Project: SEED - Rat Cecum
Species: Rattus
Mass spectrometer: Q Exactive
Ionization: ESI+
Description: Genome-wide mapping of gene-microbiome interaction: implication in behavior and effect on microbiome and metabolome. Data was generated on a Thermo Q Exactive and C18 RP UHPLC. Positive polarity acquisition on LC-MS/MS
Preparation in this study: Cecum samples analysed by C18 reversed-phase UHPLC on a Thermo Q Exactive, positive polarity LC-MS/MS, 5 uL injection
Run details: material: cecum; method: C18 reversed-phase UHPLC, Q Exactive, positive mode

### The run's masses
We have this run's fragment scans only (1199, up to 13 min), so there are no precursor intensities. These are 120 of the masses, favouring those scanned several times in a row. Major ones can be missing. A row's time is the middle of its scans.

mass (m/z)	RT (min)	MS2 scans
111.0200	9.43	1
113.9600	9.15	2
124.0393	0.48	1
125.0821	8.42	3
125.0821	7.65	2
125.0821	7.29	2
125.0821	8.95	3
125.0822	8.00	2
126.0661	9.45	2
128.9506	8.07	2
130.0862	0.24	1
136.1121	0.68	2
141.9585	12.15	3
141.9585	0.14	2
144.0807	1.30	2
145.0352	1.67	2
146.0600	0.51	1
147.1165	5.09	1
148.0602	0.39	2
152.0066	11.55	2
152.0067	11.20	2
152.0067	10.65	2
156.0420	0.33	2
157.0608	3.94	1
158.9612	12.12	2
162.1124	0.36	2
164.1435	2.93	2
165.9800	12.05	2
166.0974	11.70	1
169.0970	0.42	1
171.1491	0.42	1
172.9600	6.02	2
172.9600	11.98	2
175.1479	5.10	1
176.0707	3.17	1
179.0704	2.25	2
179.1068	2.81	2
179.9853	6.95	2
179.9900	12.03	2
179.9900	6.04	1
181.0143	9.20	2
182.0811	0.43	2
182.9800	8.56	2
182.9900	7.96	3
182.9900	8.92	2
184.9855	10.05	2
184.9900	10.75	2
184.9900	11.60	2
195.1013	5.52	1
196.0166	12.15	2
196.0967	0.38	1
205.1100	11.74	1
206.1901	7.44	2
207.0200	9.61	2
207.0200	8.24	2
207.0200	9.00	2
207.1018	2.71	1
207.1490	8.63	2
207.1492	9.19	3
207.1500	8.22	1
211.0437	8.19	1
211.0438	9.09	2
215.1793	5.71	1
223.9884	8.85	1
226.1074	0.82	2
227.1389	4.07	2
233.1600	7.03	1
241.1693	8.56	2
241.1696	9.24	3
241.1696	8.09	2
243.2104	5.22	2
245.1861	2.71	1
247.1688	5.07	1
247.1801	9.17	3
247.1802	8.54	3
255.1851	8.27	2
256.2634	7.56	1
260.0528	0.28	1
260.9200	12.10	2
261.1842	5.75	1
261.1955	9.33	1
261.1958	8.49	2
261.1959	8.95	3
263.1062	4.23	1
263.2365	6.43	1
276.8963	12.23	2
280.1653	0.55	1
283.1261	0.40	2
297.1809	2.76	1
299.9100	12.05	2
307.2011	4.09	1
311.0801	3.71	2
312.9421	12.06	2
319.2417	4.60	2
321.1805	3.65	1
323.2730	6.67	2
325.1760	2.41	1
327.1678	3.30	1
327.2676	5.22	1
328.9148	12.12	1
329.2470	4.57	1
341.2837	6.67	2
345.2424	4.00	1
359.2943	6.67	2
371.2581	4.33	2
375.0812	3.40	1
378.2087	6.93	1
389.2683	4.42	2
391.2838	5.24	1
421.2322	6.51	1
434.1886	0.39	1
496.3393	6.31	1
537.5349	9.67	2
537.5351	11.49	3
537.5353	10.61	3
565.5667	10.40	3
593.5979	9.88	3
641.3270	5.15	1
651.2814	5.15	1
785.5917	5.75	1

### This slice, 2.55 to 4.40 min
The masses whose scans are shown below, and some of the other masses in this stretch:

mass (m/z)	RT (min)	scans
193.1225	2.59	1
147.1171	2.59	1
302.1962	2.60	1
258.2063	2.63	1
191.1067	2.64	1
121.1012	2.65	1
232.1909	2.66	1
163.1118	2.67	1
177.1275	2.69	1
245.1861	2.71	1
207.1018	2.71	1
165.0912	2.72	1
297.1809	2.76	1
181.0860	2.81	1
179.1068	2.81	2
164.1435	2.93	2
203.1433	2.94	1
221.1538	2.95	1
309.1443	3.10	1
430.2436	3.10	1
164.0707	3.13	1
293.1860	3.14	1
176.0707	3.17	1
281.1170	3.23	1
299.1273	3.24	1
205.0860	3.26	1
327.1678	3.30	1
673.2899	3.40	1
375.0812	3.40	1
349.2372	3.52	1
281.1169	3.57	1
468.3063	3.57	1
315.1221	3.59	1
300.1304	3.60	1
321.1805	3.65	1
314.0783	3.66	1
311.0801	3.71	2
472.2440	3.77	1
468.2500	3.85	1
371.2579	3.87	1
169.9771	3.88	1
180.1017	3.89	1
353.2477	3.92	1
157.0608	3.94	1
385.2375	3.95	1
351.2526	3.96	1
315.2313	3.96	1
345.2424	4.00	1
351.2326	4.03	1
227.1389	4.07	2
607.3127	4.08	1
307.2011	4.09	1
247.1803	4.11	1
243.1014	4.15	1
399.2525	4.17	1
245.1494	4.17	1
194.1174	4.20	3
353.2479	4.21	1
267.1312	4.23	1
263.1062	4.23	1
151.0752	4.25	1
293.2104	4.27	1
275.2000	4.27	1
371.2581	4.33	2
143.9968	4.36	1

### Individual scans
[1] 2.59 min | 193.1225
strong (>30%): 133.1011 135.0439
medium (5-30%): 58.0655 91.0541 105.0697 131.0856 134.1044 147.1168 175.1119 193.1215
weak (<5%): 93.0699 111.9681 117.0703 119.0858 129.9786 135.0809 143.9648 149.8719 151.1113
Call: Ion formula C12H17O2+; adduct and structure open.
Annotated peaks:
  91.0541 C7H7+
  105.0697 C8H9+ (loss of C4H8O2)
  131.0856 C10H11+ (loss of C2H6O2)
  133.1011 C10H13+ (loss of C2H4O2)
  135.0439 C8H7O2+ (loss of C4H10)
  147.1168 C11H15+ (loss of CH2O2)
  175.1119 C12H15O+ (loss of H2O)
  193.1215 C12H17O2+ precursor

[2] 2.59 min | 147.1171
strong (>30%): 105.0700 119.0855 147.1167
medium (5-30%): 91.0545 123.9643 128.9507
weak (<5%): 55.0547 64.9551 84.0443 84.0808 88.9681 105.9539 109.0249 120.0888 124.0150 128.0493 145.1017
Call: Ion formula C11H15+; adduct and structure open.
Annotated peaks:
  91.0545 C7H7+ (loss of C4H8)
  105.0700 C8H9+ (loss of C3H6)
  119.0855 C9H11+ (loss of C2H4)
  147.1167 C11H15+ precursor

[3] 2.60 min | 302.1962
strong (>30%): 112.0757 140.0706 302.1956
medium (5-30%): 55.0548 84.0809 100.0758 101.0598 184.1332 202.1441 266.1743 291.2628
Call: Likely formula C15H27NO5 ([M+H]+, ion C15H28NO5+). Likely class: Fatty Acyls.
Annotated peaks:
  55.0548 C4H7+
  84.0809 C5H10N+
  100.0758 C5H10NO+
  101.0598 C5H9O2+
  112.0757 C6H10NO+
  140.0706 C7H10NO2+
  184.1332 C10H18NO2+
  202.1441 C10H20NO3+
  266.1743 C15H24NO3+ (loss of 2 H2O)
  302.1956 C15H28NO5+ precursor

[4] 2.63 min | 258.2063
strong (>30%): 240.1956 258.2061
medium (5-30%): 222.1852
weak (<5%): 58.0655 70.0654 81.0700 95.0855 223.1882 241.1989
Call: Likely formula C14H27NO3 ([M+H]+, ion C14H28NO3+).
Annotated peaks:
  70.0654 C4H8N+
  95.0855 C7H11+
  222.1852 C14H24NO+ (loss of 2 H2O)
  240.1956 C14H26NO2+ (loss of H2O)
  258.2061 C14H28NO3+ precursor
Structure candidates for C14H27NO3 [M+H]+, most likely first:
  CC1NC(CCCCCCCC(=O)O)CCC1O, p=0.21
  none of these, p=0.79

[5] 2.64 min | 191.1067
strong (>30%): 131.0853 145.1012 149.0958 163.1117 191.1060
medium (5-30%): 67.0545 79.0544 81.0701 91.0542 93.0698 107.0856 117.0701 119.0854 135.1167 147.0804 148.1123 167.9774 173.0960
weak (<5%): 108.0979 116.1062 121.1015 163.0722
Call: Ion formula C12H15O2+; adduct and structure open.
Annotated peaks:
  67.0545 C5H7+
  79.0544 C6H7+
  81.0701 C6H9+
  91.0542 C7H7+
  93.0698 C7H9+ (loss of C5H6O2)
  107.0856 C8H11+ (loss of C4H4O2)
  117.0701 C9H9+ (loss of C3H6O2)
  119.0854 C9H11+ (loss of C3H4O2)
  121.1015 C9H13+ (loss of C3H2O2)
  131.0853 C10H11+ (loss of C2H4O2)
  135.1167 C10H15+ (loss of C2O2)
  145.1012 C11H13+ (loss of CH2O2)
  147.0804 C10H11O+ (loss of C2H4O)
  149.0958 C10H13O+ (loss of C2H2O)
  163.1117 C11H15O+ (loss of CO)
  173.0960 C12H13O+ (loss of H2O)
  191.1060 C12H15O2+ precursor

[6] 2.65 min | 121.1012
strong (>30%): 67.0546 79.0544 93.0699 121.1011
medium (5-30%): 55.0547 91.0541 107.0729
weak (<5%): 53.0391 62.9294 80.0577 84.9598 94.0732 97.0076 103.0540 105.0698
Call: Ion formula C9H13+; adduct and structure open.
Annotated peaks:
  55.0547 C4H7+ (loss of C5H6)
  67.0546 C5H7+ (loss of C4H6)
  79.0544 C6H7+ (loss of C3H6)
  91.0541 C7H7+ (loss of C2H6)
  93.0699 C7H9+ (loss of C2H4)
  105.0698 C8H9+ (loss of CH4)
  121.1011 C9H13+ precursor

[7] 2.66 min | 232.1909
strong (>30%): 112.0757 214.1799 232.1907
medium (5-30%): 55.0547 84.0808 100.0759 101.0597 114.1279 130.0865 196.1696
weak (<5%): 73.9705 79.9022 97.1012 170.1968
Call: Likely formula C12H25NO3 ([M+H]+, ion C12H26NO3+).
Annotated peaks:
  55.0547 C4H7+
  84.0808 C5H10N+
  97.1012 C7H13+
  100.0759 C5H10NO+
  101.0597 C5H9O2+
  112.0757 C6H10NO+
  114.1279 C7H16N+
  130.0865 C6H12NO2+
  196.1696 C12H22NO+ (loss of 2 H2O)
  214.1799 C12H24NO2+ (loss of H2O)
  232.1907 C12H26NO3+ precursor

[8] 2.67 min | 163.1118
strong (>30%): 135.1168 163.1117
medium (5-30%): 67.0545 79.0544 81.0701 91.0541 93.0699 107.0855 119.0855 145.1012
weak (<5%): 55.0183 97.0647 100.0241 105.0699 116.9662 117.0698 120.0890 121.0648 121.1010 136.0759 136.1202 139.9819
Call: Ion formula C11H15O+; adduct and structure open.
Annotated peaks:
  67.0545 C5H7+ (loss of C6H8O)
  79.0544 C6H7+ (loss of C5H8O)
  81.0701 C6H9+ (loss of C5H6O)
  91.0541 C7H7+ (loss of C4H8O)
  93.0699 C7H9+ (loss of C4H6O)
  97.0647 C6H9O+ (loss of C5H6)
  105.0699 C8H9+ (loss of C3H6O)
  107.0855 C8H11+ (loss of C3H4O)
  117.0698 C9H9+ (loss of C2H6O)
  119.0855 C9H11+ (loss of C2H4O)
  121.1010 C9H13+ (loss of C2H2O)
  135.1168 C10H15+ (loss of CO)
  145.1012 C11H13+ (loss of H2O)
  163.1117 C11H15O+ precursor

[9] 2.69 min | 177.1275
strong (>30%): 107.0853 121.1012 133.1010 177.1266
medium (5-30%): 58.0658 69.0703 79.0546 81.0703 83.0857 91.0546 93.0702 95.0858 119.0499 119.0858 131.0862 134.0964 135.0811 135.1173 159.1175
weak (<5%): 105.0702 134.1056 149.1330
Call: Ion formula C12H17O+; adduct and structure open.
Annotated peaks:
  69.0703 C5H9+
  79.0546 C6H7+ (loss of C6H10O)
  81.0703 C6H9+ (loss of C6H8O)
  83.0857 C6H11+ (loss of C6H6O)
  91.0546 C7H7+ (loss of C5H10O)
  93.0702 C7H9+ (loss of C5H8O)
  95.0858 C7H11+ (loss of C5H6O)
  105.0702 C8H9+ (loss of C4H8O)
  107.0853 C8H11+ (loss of C4H6O)
  119.0499 C8H7O+ (loss of C4H10)
  119.0858 C9H11+ (loss of C3H6O)
  121.1012 C9H13+ (loss of C3H4O)
  131.0862 C10H11+ (loss of C2H6O)
  133.1010 C10H13+ (loss of C2H4O)
  135.0811 C9H11O+ (loss of C3H6)
  135.1173 C10H15+ (loss of C2H2O)
  149.1330 C11H17+ (loss of CO)
  159.1175 C12H15+ (loss of H2O)
  177.1266 C12H17O+ precursor

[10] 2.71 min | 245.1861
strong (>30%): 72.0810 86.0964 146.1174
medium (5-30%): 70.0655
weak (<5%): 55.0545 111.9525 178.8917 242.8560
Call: Likely formula C12H24N2O3 ([M+H]+, ion C12H25N2O3+). Likely class: Carboxylic acids and derivatives.
Annotated peaks:
  55.0545 C4H7+
  70.0655 C4H8N+
  72.0810 C4H10N+
  86.0964 C5H12N+
  146.1174 C7H16NO2+ (loss of C5H9NO)

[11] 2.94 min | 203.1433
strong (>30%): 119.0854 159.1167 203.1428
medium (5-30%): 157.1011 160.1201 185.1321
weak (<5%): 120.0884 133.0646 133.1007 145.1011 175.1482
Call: Ion formula C14H19O+; adduct and structure open. May be an in-source fragment.
Annotated peaks:
  119.0854 C9H11+ (loss of C5H8O)
  157.1011 C12H13+ (loss of C2H6O)
  159.1167 C12H15+ (loss of C2H4O)
  185.1321 C14H17+ (loss of H2O)
  203.1428 C14H19O+ precursor

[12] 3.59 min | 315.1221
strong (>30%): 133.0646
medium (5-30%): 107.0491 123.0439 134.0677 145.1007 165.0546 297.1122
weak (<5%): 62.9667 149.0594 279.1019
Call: Likely formula C18H18O5 ([M+H]+, ion C18H19O5+). Likely class: Furanoid lignans.
Annotated peaks:
  107.0491 C7H7O+
  123.0439 C7H7O2+
  133.0646 C9H9O+
  145.1007 C11H13+
  149.0594 C9H9O2+
  165.0546 C9H9O3+
  279.1019 C18H15O3+ (loss of 2 H2O)
  297.1122 C18H17O4+ (loss of H2O)
Structure candidates for C18H18O5 [M+H]+, most likely first:
  5-Hydroxyenterolactone, O=C1OCC(Cc2cccc(O)c2)C1Cc1cc(O)cc(O)c1, p=0.26
  4'-Hydroxyenterolactone, O=C1OCC(Cc2ccc(O)c(O)c2)C1Cc1cccc(O)c1, p=0.10
  4-Hydroxyenterolactone, O=C1OCC(Cc2cccc(O)c2)C1Cc1ccc(O)c(O)c1, p=0.08
  6'-Hydroxyenterolactone, O=C1OCC(Cc2cc(O)ccc2O)C1Cc1cccc(O)c1, p=0.04
  6-Hydroxyenterolactone, O=C1OCC(Cc2cccc(O)c2)C1Cc1cc(O)ccc1O, p=0.04
  none of these, p=0.48

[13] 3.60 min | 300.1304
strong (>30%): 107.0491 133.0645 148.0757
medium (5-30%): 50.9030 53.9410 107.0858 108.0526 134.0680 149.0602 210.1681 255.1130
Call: Ion formula probably C18H19O4+. What was isolated is the M+1 isotope of that ion.

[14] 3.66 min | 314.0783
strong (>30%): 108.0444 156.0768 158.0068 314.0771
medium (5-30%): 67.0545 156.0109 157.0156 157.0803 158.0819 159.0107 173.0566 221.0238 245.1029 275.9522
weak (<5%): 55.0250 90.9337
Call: By mass alone: 156.0768 C6H10N3O2+, 108.0444 C6H6NO+, 67.0545 C5H7+.

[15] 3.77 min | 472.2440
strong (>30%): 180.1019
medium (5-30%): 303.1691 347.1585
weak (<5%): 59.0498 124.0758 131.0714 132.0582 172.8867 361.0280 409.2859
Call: Ranked ion formulas (unconfirmed): C25H34N3O6+, score 0.36.

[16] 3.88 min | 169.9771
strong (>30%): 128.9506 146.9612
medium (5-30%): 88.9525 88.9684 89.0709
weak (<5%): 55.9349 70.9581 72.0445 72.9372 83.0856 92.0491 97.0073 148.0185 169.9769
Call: Likely inorganic or metal-containing ion.

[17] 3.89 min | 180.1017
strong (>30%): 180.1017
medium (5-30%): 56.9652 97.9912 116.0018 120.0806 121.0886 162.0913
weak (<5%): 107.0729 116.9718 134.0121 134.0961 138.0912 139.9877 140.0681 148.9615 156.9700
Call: Ion formula C10H14NO2+; adduct and structure open.

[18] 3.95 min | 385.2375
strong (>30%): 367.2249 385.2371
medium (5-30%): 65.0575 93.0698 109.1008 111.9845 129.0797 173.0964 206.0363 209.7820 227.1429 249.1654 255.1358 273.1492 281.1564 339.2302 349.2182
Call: Ion formula C24H33O4+; adduct and structure open.

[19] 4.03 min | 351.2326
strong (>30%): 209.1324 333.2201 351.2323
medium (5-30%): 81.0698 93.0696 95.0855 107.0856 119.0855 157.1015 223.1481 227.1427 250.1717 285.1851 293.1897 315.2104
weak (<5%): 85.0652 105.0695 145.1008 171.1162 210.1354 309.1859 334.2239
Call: Ion formula probably C24H31O2+.
Annotated peaks:
  81.0698 C6H9+
  85.0652 C5H9O+
  93.0696 C7H9+
  95.0855 C7H11+
  105.0695 C8H9+
  107.0856 C8H11+
  119.0855 C9H11+
  145.1008 C11H13+
  157.1015 C12H13+
  171.1162 C13H15+
  209.1324 C16H17+
  223.1481 C17H19+
  227.1427 C16H19O+
  285.1851 C19H25O2+ (loss of C5H6)
  293.1897 C21H25O+ (loss of C3H6O)
  315.2104 C24H27+ (loss of 2 H2O)
  333.2201 C24H29O+ (loss of H2O)
  351.2323 C24H31O2+ precursor
Structure candidates for C24H34O4 [M+H-2H2O]+, most likely first:
  12alpha-hydroxy-3-oxochola-4,6-dien-24-oate, CC(CCC(=O)O)C1CCC2C3C=CC4=CC(=O)CCC4(C)C3CC(O)C12C, p=0.14
  none of these, p=0.86

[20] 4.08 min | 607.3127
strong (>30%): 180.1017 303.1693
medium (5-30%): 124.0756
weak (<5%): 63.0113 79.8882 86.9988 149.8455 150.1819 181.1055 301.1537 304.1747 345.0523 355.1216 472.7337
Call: Likely formula C33H42N4O7 ([M+H]+, ion C33H43N4O7+). Likely class: Tetrapyrroles and derivatives.
Annotated peaks:
  124.0756 C7H10NO+
  180.1017 C10H14NO2+
  303.1693 C17H23N2O3+

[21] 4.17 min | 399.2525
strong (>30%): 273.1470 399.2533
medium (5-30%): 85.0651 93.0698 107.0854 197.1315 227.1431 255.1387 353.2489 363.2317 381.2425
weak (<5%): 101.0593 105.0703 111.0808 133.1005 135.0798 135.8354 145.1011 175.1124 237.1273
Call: Ion formula C25H35O4+; adduct and structure open.
Annotated peaks:
  85.0651 C5H9O+
  93.0698 C7H9+
  101.0593 C5H9O2+
  105.0703 C8H9+
  107.0854 C8H11+
  111.0808 C7H11O+
  133.1005 C10H13+
  135.0798 C9H11O+
  145.1011 C11H13+
  175.1124 C12H15O+
  197.1315 C15H17+
  227.1431 C16H19O+
  237.1273 C17H17O+
  255.1387 C17H19O2+
  363.2317 C25H31O2+ (loss of 2 H2O)
  381.2425 C25H33O3+ (loss of H2O)
  399.2533 C25H35O4+ precursor

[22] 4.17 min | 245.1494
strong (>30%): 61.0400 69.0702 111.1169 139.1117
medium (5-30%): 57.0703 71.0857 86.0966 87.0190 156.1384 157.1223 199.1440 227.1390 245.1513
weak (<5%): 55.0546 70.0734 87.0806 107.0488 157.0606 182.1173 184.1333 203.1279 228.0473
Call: [M+H]+ of C11H20N2O4; best candidate, uncertain: 2-(carbamoylcarbamoyl)-2-ethyl-3-methylhexanoic acid, CCCC(C)C(CC)(C(=O)O)C(=O)NC(N)=O. Likely class: Carboxylic acids and derivatives.
Annotated peaks:
  57.0703 C4H9+
  69.0702 C5H9+
  71.0857 C5H11+
  86.0966 C5H12N+
  87.0190 C2H3N2O2+
  111.1169 C8H15+
  139.1117 C9H15O+
  156.1384 C9H18NO+ (loss of C2H3NO3)
  157.1223 C9H17O2+ (loss of C2H4N2O2)
  199.1440 C10H19N2O2+ (loss of CH2O2)
  227.1390 C11H19N2O3+ (loss of H2O)
  245.1513 C11H21N2O4+ precursor
Structure candidates for C11H20N2O4 [M+H]+, most likely first:
  2-(carbamoylcarbamoyl)-2-ethyl-3-methylhexanoic acid, CCCC(C)C(CC)(C(=O)O)C(=O)NC(N)=O, p=0.67
  none of these, p=0.33

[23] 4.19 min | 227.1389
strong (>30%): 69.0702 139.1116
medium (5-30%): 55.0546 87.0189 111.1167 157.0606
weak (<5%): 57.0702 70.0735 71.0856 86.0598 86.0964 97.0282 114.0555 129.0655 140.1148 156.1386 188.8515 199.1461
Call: [M+H]+ of C11H18N2O3; best candidate, uncertain: pentobarbital, CCCC(C)C1(CC)C(=O)NC(=O)NC1=O. Likely class: Diazines.
Annotated peaks:
  55.0546 C4H7+
  69.0702 C5H9+
  87.0189 C2H3N2O2+
  111.1167 C8H15+
  139.1116 C9H15O+ (loss of C2H4N2O2)
  156.1386 C9H18NO+ (loss of C2HNO2)
  157.0606 C6H9N2O3+ (loss of C5H10)
Structure candidates for C11H18N2O3 [M+H]+, most likely first:
  pentobarbital, CCCC(C)C1(CC)C(=O)NC(=O)NC1=O, p=0.66
  Amobarbital, CCC1(CCC(C)C)C(=O)N=C(O)NC1=O, p=0.20
  none of these, p=0.14

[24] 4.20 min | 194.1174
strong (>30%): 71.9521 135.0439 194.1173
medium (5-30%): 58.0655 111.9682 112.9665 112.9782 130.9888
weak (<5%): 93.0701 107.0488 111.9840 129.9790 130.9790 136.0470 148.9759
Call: Likely formula C11H16NO2 ([M]+, ion C11H16NO2+).
Annotated peaks:
  58.0655 C3H8N+
  107.0488 C7H7O+ (loss of C4H9NO)
  135.0439 C8H7O2+ (loss of C3H9N)
  194.1173 C11H16NO2+ precursor
Structure candidates for C11H16NO2 [M]+, most likely first:
  (4-carboxyphenyl)methyl-trimethylazanium, C[N+](C)(C)Cc1ccc(C(=O)O)cc1, p=0.48
  (3-carboxyphenyl)methyl-trimethylazanium, C[N+](C)(C)Cc1cccc(C(=O)O)c1, p=0.03
  none of these, p=0.49

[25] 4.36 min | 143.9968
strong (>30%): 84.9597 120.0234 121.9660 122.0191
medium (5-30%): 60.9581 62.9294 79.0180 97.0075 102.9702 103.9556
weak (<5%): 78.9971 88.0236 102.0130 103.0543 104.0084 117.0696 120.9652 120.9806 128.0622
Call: Likely inorganic or metal-containing ion. This scan alone may not settle the call.

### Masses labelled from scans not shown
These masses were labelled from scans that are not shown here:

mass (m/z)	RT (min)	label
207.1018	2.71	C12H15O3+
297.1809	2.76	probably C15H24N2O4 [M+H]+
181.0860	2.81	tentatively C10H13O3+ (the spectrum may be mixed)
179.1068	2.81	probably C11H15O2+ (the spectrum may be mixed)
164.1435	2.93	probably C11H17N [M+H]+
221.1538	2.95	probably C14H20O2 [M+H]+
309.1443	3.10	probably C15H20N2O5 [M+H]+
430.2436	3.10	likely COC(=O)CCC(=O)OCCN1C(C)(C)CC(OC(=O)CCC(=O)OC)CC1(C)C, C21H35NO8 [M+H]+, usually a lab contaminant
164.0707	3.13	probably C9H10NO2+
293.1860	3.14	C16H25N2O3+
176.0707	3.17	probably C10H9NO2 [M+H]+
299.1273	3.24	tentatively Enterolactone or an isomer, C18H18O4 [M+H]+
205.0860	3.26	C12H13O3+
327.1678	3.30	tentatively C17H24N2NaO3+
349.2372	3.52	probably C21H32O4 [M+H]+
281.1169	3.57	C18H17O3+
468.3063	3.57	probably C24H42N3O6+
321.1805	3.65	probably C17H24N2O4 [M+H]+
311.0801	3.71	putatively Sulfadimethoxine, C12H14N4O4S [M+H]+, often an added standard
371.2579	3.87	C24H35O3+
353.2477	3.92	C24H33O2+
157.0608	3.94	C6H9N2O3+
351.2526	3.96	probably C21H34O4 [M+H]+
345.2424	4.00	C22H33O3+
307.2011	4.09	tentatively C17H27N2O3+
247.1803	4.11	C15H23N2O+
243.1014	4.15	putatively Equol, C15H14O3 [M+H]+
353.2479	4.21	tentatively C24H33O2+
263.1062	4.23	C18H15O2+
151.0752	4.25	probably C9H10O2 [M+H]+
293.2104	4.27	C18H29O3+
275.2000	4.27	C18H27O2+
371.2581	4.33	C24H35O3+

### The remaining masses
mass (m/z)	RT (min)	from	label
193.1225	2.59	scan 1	C12H17O2+
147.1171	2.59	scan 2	C11H15+
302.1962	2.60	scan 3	probably C15H27NO5 [M+H]+
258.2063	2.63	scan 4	probably C14H27NO3 [M+H]+
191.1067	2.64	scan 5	C12H15O2+
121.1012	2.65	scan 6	C9H13+
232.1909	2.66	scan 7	probably C12H25NO3 [M+H]+
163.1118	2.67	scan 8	C11H15O+
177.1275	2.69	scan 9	C12H17O+
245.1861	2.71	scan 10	probably C12H24N2O3 [M+H]+
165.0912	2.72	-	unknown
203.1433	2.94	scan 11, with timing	probably [M+H-H2O]+ of the molecule that gives 221.1538 (C14H20O2)
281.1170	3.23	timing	probably [M+H-H2O]+ of the molecule that gives 299.1273 (tentatively Enterolactone or an isomer)
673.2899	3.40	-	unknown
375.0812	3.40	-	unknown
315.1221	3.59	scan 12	probably C18H18O5 [M+H]+
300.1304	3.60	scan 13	perhaps an isotope peak of C18H19O4+
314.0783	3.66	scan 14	unknown
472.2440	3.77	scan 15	unknown
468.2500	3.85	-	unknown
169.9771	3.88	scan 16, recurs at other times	probably an inorganic or metal-containing ion (perhaps background, or a peak's tail)
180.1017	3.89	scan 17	probably C10H14NO2+
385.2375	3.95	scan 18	probably C24H33O4+
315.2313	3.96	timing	probably [M+H-2H2O]+ of the molecule that gives 351.2526 (C21H34O4)
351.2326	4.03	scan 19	tentatively C24H31O2+
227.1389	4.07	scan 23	tentatively pentobarbital, C11H18N2O3 [M+H]+
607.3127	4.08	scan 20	probably C33H42N4O7 [M+H]+
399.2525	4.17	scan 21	C25H35O4+
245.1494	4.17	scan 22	tentatively 2-(carbamoylcarbamoyl)-2-ethyl-3-methylhexanoic acid, C11H20N2O4 [M+H]+
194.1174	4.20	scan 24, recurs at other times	probably C11H16NO2 [M]+ (perhaps background, or a peak's tail)
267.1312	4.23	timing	probably [M+Na]+ of the molecule that gives 245.1494 (C11H20N2O4)
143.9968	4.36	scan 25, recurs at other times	probably an inorganic or metal-containing ion (perhaps background, or a peak's tail)

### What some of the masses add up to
- At 2.95 min, 2 masses probably come from one molecule, C14H20O2: 221.1538 [M+H]+ and 203.1433 [M+H-H2O]+.
- At 3.24 min, 2 masses probably come from one molecule, tentatively Enterolactone or an isomer (C18H18O4): 299.1273 [M+H]+ and 281.1170 [M+H-H2O]+.
- At 3.96 min, 2 masses probably come from one molecule, C21H34O4: 351.2526 [M+H]+ and 315.2313 [M+H-2H2O]+.
- At 4.17 min, 2 masses probably come from one molecule, tentatively 2-(carbamoylcarbamoyl)-2-ethyl-3-methylhexanoic acid (C11H20N2O4): 245.1494 [M+H]+ and 267.1312 [M+Na]+.